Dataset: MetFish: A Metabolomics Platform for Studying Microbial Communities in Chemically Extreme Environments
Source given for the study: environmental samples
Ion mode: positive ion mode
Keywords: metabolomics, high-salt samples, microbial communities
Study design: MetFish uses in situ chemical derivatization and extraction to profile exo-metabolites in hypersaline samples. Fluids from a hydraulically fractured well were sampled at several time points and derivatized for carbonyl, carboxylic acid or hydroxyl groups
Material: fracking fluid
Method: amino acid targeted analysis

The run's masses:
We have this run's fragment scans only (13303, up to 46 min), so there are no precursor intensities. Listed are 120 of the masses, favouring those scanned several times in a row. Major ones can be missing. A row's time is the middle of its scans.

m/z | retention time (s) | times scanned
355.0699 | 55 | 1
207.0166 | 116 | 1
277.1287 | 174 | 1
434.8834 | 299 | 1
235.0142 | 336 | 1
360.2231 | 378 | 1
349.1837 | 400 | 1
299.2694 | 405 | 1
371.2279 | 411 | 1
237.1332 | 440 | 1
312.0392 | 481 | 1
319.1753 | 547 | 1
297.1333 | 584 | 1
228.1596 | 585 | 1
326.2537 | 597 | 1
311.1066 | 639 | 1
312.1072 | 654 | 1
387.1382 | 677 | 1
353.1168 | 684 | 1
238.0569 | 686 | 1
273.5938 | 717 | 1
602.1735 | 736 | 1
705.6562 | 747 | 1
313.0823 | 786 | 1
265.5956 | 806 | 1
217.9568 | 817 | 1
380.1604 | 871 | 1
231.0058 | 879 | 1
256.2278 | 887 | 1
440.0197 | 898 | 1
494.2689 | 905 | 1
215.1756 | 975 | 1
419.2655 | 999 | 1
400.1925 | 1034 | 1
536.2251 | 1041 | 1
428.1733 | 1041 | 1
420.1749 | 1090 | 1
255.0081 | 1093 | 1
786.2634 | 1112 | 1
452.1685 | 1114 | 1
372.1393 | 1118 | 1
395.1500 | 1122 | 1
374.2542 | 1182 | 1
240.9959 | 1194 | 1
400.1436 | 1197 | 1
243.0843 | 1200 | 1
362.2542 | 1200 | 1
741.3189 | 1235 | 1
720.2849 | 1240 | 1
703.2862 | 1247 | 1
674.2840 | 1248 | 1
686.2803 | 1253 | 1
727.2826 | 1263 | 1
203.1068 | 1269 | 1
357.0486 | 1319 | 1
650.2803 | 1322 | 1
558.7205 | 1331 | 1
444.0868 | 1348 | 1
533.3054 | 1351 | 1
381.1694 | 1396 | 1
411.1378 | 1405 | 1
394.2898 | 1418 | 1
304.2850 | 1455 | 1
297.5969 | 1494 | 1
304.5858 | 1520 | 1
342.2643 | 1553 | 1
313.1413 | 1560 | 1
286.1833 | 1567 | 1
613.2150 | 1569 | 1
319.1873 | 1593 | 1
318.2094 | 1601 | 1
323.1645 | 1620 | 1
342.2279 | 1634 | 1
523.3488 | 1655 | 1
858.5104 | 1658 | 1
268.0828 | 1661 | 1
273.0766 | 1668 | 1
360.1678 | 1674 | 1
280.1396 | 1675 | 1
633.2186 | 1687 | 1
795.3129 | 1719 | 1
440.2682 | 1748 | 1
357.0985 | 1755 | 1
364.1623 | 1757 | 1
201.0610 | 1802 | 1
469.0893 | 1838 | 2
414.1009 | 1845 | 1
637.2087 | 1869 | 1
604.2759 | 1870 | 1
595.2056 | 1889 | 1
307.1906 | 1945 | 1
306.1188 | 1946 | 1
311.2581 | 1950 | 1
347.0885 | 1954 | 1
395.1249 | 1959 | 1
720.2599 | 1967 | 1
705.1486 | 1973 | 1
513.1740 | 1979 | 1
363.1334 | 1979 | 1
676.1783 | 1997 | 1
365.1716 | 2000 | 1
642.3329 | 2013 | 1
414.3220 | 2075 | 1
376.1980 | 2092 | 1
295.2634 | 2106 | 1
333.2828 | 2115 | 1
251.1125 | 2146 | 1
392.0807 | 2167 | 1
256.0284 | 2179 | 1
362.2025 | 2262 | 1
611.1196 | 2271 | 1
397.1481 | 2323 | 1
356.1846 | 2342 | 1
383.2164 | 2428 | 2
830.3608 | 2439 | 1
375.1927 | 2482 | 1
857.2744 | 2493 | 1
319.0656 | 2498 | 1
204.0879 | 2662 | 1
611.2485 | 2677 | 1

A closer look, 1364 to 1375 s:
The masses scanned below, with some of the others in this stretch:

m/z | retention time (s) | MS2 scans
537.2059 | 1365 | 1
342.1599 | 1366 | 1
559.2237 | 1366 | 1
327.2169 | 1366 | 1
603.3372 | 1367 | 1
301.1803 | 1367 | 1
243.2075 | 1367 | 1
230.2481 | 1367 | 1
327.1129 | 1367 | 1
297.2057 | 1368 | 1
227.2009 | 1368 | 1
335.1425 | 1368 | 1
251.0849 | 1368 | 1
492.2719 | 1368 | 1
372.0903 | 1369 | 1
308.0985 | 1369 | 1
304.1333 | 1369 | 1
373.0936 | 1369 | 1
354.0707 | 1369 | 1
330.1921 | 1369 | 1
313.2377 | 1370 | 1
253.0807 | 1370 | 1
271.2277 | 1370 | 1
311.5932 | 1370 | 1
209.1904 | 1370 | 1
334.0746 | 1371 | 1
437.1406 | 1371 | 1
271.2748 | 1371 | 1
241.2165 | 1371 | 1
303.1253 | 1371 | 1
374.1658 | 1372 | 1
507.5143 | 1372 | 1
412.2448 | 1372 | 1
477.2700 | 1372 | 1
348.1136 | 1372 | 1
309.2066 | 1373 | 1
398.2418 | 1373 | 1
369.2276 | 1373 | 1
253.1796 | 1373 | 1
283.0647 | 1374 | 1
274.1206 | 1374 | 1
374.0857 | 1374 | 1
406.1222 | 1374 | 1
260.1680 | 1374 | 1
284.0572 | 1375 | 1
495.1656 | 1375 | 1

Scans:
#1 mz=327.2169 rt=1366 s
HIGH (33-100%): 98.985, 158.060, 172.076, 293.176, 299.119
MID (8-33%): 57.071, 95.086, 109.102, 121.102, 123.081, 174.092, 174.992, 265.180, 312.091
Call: Small ions: 123.081 C8H11O+, 121.102 C9H13+, 109.102 C8H13+, 95.086 C7H11+, 57.071 C4H9+.

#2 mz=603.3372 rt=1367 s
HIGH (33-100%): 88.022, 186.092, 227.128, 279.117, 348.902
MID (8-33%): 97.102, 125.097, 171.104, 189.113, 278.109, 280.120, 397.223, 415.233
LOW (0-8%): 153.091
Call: Small ions: 125.097 C8H13O+, 97.102 C7H13+.

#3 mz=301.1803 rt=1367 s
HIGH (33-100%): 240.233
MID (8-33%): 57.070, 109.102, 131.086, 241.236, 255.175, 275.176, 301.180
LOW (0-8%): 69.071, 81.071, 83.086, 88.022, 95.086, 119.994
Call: Precursor loses CH2O2 to 255.175. Small ions: 131.086 C10H11+, 109.102 C8H13+, 95.086 C7H11+, 57.070 C4H9+.

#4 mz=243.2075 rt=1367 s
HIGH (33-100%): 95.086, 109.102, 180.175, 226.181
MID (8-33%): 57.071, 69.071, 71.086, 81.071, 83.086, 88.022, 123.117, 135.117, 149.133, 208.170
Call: Ion formula probably C13H27N2O2+. The call may need more than this one scan.
Assigned peaks:
57.071 C4H9+
69.071 C5H9+
71.086 C5H11+
81.071 C6H9+
83.086 C6H11+
95.086 C7H11+
109.102 C8H13+
123.117 C9H15+
135.117 C10H15+
149.133 C11H17+
180.175 C12H22N+
208.170 C13H22NO+
226.181 C13H24NO2+

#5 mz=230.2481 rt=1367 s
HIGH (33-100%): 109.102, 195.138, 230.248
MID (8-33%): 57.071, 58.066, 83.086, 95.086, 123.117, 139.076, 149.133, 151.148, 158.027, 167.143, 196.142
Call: Ion C14H32NO+, likely [M+H]+ of C14H31NO; structure open. Some main peaks are unassigned, so the spectrum may be mixed.

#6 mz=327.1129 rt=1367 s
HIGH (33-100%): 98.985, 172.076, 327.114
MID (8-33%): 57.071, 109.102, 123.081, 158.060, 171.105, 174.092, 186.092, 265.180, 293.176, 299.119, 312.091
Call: Precursor loses CO to 299.119. Small ions: 123.081 C8H11O+, 109.102 C8H13+, 57.071 C4H9+.

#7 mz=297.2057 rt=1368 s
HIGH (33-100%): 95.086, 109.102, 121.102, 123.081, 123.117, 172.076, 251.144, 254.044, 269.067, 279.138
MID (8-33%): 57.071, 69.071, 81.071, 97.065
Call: Small ions: 123.117 C9H15+, 123.081 C8H11O+, 121.102 C9H13+, 109.102 C8H13+, 97.065 C6H9O+, 95.086 C7H11+, 81.071 C6H9+, 69.071 C5H9+, 57.071 C4H9+.

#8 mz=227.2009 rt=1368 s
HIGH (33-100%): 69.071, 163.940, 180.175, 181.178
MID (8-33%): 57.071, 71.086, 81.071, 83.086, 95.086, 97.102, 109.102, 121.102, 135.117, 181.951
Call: The ion is C14H27O2+.
Assigned peaks:
57.071 C4H9+
69.071 C5H9+
71.086 C5H11+
81.071 C6H9+
83.086 C6H11+
95.086 C7H11+
97.102 C7H13+
109.102 C8H13+
121.102 C9H13+

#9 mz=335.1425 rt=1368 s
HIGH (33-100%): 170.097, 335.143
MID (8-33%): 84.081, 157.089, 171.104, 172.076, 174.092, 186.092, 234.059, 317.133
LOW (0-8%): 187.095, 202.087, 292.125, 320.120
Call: [M+H]+ of C17H22N2O3S; a weak lead is 1-[5-(dimethylamino)naphthalen-1-yl]sulfonylpiperidin-3-ol, CN(C)c1cccc2c(S(=O)(=O)N3CCCC(O)C3)cccc12 or something close to it.
Possible structures for C17H22N2O3S [M+H]+ (probability):
1-[5-(dimethylamino)naphthalen-1-yl]sulfonylpiperidin-3-ol, CN(C)c1cccc2c(S(=O)(=O)N3CCCC(O)C3)cccc12: 0.41
1-[5-(dimethylamino)naphthalen-1-yl]sulfonylpiperidin-4-ol, CN(C)c1cccc2c(S(=O)(=O)N3CCC(O)CC3)cccc12: 0.17
CN(C)c1cccc2c(S(=O)(=O)N3CCCC3CO)cccc12: 0.04
not listed: 0.38
Assigned peaks:
84.081 C5H10N+
157.089 C11H11N+•
172.076 C11H10NO+
186.092 C12H12NO+
202.087 C12H12NO2+
234.059 C12H12NO2S+
292.125 C15H20N2O2S+•
317.133 C17H21N2O2S+
320.120 C16H20N2O3S+•
335.143 C17H23N2O3S+ precursor

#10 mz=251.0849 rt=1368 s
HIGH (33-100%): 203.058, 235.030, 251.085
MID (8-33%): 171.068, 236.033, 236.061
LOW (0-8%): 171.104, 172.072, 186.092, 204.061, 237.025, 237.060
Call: The ion is C12H15N2O2S+. This scan alone may not settle the call.

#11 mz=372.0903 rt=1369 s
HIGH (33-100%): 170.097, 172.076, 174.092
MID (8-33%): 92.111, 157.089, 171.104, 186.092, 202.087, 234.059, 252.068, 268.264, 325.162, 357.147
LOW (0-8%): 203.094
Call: Ion C19H18NO5S+, likely [M+H]+ of C19H17NO5S; structure open.
Assigned peaks:
157.089 C11H11N+•
172.076 C11H10NO+
186.092 C12H12NO+
202.087 C12H12NO2+
234.059 C12H12NO2S+

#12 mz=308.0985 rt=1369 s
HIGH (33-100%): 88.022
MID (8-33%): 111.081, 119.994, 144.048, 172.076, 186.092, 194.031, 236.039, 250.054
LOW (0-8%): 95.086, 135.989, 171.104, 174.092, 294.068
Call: Candidate ion formulas, none certain: C12H22NO4S2+ 0.51. If right, neutral C12H21NO4S2, [M+H]+. Assuming C12H22NO4S2+: fragment formulas: 194.031 C6H12NO2S2+, 186.092 C12H12NO+, 172.076 C11H10NO+, 144.048 C6H10NOS+, 135.989 C3H6NOS2+, 119.994 C3H6NS2+, 111.081 C7H11O+, 95.086 C7H11+, 88.022 C3H6NS+.

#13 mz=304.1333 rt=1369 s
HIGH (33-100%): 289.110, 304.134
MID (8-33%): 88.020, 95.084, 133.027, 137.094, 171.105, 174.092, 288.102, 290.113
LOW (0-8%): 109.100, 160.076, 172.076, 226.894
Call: Ion formula probably C20H18NO2+.
Assigned peaks:
160.076 C10H10NO+
172.076 C11H10NO+
289.110 C19H15NO2+•
304.134 C20H18NO2+ precursor

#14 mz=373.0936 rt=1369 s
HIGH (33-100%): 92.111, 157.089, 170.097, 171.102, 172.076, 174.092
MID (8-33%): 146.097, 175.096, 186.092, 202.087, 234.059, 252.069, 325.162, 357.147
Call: Ion C19H18NO5S+, likely [M+H]+ of C19H17NO5S; structure open. The selected precursor is its M+1 isotope peak.

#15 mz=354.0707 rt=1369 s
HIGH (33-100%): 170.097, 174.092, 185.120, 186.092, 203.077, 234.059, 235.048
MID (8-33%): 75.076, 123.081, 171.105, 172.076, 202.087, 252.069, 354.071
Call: Reads as calcium adduct ion (CaC17H18N2O2S+).

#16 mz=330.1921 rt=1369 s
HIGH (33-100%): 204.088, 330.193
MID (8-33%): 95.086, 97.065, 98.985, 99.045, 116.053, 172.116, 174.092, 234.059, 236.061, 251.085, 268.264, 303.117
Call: Ion formula probably C16H28NO6+. The call may need more than this one scan.
Assigned peaks:
95.086 C7H11+
97.065 C6H9O+
99.045 C5H7O2+
204.088 C8H14NO5+
330.193 C16H28NO6+ precursor

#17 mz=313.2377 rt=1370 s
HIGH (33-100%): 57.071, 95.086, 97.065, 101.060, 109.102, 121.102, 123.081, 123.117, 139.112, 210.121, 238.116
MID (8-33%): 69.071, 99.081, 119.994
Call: The ion is C18H33O4+.
Assigned peaks:
57.071 C4H9+
69.071 C5H9+
95.086 C7H11+
97.065 C6H9O+
99.081 C6H11O+
101.060 C5H9O2+
109.102 C8H13+
121.102 C9H13+
123.081 C8H11O+
123.117 C9H15+
139.112 C9H15O+

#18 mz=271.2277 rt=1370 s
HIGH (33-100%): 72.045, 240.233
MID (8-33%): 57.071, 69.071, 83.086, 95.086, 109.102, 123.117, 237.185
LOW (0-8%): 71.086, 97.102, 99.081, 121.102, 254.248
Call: Small ions: 123.117 C9H15+, 109.102 C8H13+, 99.081 C6H11O+, 97.102 C7H13+, 95.086 C7H11+, 83.086 C6H11+, 71.086 C5H11+, 69.071 C5H9+, 57.071 C4H9+.

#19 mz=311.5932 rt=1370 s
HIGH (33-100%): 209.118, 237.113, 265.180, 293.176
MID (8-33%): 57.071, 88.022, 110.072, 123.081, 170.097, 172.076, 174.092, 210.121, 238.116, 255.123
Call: Small ions: 110.072 C5H8N3+, 57.071 C4H9+.

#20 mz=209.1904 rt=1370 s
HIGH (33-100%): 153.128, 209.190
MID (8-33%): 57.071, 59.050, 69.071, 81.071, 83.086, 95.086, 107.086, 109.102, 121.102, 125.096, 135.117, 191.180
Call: The ion is C14H25O+.
Assigned peaks:
57.071 C4H9+
59.050 C3H7O+
69.071 C5H9+
81.071 C6H9+
83.086 C6H11+
95.086 C7H11+
107.086 C8H11+
109.102 C8H13+
121.102 C9H13+
125.096 C8H13O+
135.117 C10H15+
153.128 C10H17O+
191.180 C14H23+
209.190 C14H25O+ precursor

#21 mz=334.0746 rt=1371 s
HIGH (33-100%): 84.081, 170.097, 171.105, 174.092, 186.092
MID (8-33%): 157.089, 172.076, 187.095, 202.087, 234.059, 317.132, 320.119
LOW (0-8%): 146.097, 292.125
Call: Reads as calcium adduct ion (CaC12H21NO5Cl+).

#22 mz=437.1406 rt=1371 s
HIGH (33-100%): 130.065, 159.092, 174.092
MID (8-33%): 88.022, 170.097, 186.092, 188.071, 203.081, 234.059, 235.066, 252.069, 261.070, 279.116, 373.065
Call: Small ions: 159.092 C10H11N2+, 130.065 C9H8N+. Commonly read as 159.092 (tryptophan immonium), 130.065 (indole methylene), though other structures fit.

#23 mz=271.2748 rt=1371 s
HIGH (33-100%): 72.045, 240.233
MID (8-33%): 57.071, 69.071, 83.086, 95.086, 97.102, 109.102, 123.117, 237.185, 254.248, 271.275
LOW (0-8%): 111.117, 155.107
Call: Ion C16H35N2O+, likely [M+H]+ of C16H34N2O; structure open.
Assigned peaks:
57.071 C4H9+
69.071 C5H9+
72.045 C3H6NO+
83.086 C6H11+
95.086 C7H11+
97.102 C7H13+
109.102 C8H13+
111.117 C8H15+
123.117 C9H15+
240.233 C15H30NO+
271.275 C16H35N2O+ precursor

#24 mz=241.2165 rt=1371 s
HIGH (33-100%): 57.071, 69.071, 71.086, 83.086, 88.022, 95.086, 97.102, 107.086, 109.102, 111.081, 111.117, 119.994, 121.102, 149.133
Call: The ion is C15H29O2+.
Assigned peaks:
57.071 C4H9+
69.071 C5H9+
71.086 C5H11+
83.086 C6H11+
95.086 C7H11+
97.102 C7H13+
107.086 C8H11+
109.102 C8H13+
111.081 C7H11O+
111.117 C8H15+
121.102 C9H13+

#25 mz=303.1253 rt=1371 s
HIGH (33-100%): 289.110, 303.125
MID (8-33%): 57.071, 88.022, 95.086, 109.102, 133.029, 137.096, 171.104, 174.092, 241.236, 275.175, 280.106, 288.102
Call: Small ions: 109.102 C8H13+, 95.086 C7H11+, 57.071 C4H9+.

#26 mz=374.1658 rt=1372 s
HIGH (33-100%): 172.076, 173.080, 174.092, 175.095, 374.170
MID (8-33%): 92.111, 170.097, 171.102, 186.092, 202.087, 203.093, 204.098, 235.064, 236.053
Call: Unassigned.

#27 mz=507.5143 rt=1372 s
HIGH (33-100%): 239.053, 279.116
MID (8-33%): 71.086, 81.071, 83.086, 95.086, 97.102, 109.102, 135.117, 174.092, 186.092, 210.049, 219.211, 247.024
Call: Small ions: 135.117 C10H15+, 109.102 C8H13+, 97.102 C7H13+, 95.086 C7H11+, 83.086 C6H11+, 81.071 C6H9+, 71.086 C5H11+.

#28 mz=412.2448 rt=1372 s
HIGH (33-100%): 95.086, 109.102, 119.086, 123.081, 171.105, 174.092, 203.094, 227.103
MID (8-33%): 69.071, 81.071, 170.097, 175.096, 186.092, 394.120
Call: Small ions: 123.081 C8H11O+, 119.086 C9H11+, 109.102 C8H13+, 95.086 C7H11+, 81.071 C6H9+, 69.071 C5H9+.

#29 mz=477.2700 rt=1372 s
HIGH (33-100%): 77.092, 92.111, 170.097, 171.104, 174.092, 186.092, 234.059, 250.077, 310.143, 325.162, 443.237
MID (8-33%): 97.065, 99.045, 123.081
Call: Small ions: 99.045 C5H7O2+, 97.065 C6H9O+.

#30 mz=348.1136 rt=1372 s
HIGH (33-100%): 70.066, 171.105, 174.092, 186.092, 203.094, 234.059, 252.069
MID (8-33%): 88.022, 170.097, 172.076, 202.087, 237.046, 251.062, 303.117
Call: Small ions: 70.066 C4H8N+. Commonly read as 70.066 (proline immonium), though other structures fit.

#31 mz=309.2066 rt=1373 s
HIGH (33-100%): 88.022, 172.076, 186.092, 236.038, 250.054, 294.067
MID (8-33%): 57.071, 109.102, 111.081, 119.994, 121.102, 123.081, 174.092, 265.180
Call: Ion formula probably C18H29O4+. Some main peaks are unassigned, so the spectrum may be mixed.

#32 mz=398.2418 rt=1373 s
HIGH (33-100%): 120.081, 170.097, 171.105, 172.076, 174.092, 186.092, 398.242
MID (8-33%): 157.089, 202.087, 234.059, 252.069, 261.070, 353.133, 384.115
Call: [M+Na]+ of C21H33N3O3, probably CC(C)(C)C(=O)Nc1cc(NC(=O)C(C)(C)C)cc(NC(=O)C(C)(C)C)c1. This ion alone may not settle the call.
Assigned peaks:
120.081 C8H10N+
157.089 C11H11N+•
172.076 C11H10NO+
186.092 C12H12NO+
202.087 C12H12NO2+
398.242 C21H33N3NaO3+ precursor

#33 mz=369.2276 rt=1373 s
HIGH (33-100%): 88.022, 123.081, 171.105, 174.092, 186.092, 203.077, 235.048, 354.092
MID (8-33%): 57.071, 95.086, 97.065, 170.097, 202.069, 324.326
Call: Small ions: 123.081 C8H11O+, 97.065 C6H9O+, 95.086 C7H11+, 57.071 C4H9+.

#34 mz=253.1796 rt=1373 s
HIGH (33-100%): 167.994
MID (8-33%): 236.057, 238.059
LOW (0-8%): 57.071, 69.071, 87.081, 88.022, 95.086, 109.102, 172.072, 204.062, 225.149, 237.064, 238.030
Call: Ion C15H25O3+, likely [M+H]+ of C15H24O3; structure open. Some main peaks are unassigned, so the spectrum may be mixed.

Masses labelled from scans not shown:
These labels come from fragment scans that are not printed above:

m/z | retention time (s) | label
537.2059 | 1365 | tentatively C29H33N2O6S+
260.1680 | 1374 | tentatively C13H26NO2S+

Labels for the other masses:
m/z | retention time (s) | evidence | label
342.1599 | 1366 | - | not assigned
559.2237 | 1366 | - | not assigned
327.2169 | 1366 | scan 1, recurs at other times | not assigned (perhaps background, or a peak's tail)
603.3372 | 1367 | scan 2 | not assigned
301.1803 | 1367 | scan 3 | not assigned
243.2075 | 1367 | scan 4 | tentatively C13H27N2O2+
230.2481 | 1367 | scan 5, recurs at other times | probably C14H31NO [M+H]+ (the spectrum may be mixed) (perhaps background, or a peak's tail)
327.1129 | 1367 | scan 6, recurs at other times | not assigned (perhaps background, or a peak's tail)
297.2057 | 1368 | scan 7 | not assigned
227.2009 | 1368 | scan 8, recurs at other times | C14H27O2+ (perhaps background, or a peak's tail)
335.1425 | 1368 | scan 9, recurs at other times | tentatively 1-[5-(dimethylamino)naphthalen-1-yl]sulfonylpiperidin-3-ol or an isomer, C17H22N2O3S [M+H]+ (perhaps background, or a peak's tail)
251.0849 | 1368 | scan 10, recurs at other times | probably C12H15N2O2S+ (perhaps background, or a peak's tail)
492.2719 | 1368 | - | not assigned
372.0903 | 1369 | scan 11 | probably C19H17NO5S [M+H]+
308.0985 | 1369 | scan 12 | not assigned
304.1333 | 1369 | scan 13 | tentatively C20H18NO2+
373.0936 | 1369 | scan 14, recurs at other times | perhaps an isotope peak of C19H18NO5S+ (perhaps background, or a peak's tail)
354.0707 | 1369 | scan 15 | probably a calcium adduct ion
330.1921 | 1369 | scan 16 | tentatively C16H28NO6+
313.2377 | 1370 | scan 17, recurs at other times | C18H33O4+ (perhaps background, or a peak's tail)
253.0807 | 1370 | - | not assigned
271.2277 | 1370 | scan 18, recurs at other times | not assigned (perhaps background, or a peak's tail)
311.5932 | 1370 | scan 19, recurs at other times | not assigned (perhaps background, or a peak's tail)
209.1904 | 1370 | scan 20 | C14H25O+
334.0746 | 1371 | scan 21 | probably a calcium adduct ion
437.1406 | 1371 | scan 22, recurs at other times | not assigned (perhaps background, or a peak's tail)
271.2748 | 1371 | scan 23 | probably C16H34N2O [M+H]+
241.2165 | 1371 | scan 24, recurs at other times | C15H29O2+ (perhaps background, or a peak's tail)
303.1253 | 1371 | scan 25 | not assigned
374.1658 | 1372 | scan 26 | not assigned
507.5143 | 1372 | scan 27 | not assigned
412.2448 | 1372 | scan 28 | not assigned
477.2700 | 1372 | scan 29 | not assigned
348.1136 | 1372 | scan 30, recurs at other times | not assigned (perhaps background, or a peak's tail)
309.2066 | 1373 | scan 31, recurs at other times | tentatively C18H29O4+ (the spectrum may be mixed) (perhaps background, or a peak's tail)
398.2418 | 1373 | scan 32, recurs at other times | likely CC(C)(C)C(=O)Nc1cc(NC(=O)C(C)(C)C)cc(NC(=O)C(C)(C)C)c1, C21H33N3O3 [M+Na]+, usually a lab contaminant (perhaps background, or a peak's tail)
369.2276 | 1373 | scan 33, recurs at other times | not assigned (perhaps background, or a peak's tail)
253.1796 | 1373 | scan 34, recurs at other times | probably C15H24O3 [M+H]+ (the spectrum may be mixed) (perhaps background, or a peak's tail)
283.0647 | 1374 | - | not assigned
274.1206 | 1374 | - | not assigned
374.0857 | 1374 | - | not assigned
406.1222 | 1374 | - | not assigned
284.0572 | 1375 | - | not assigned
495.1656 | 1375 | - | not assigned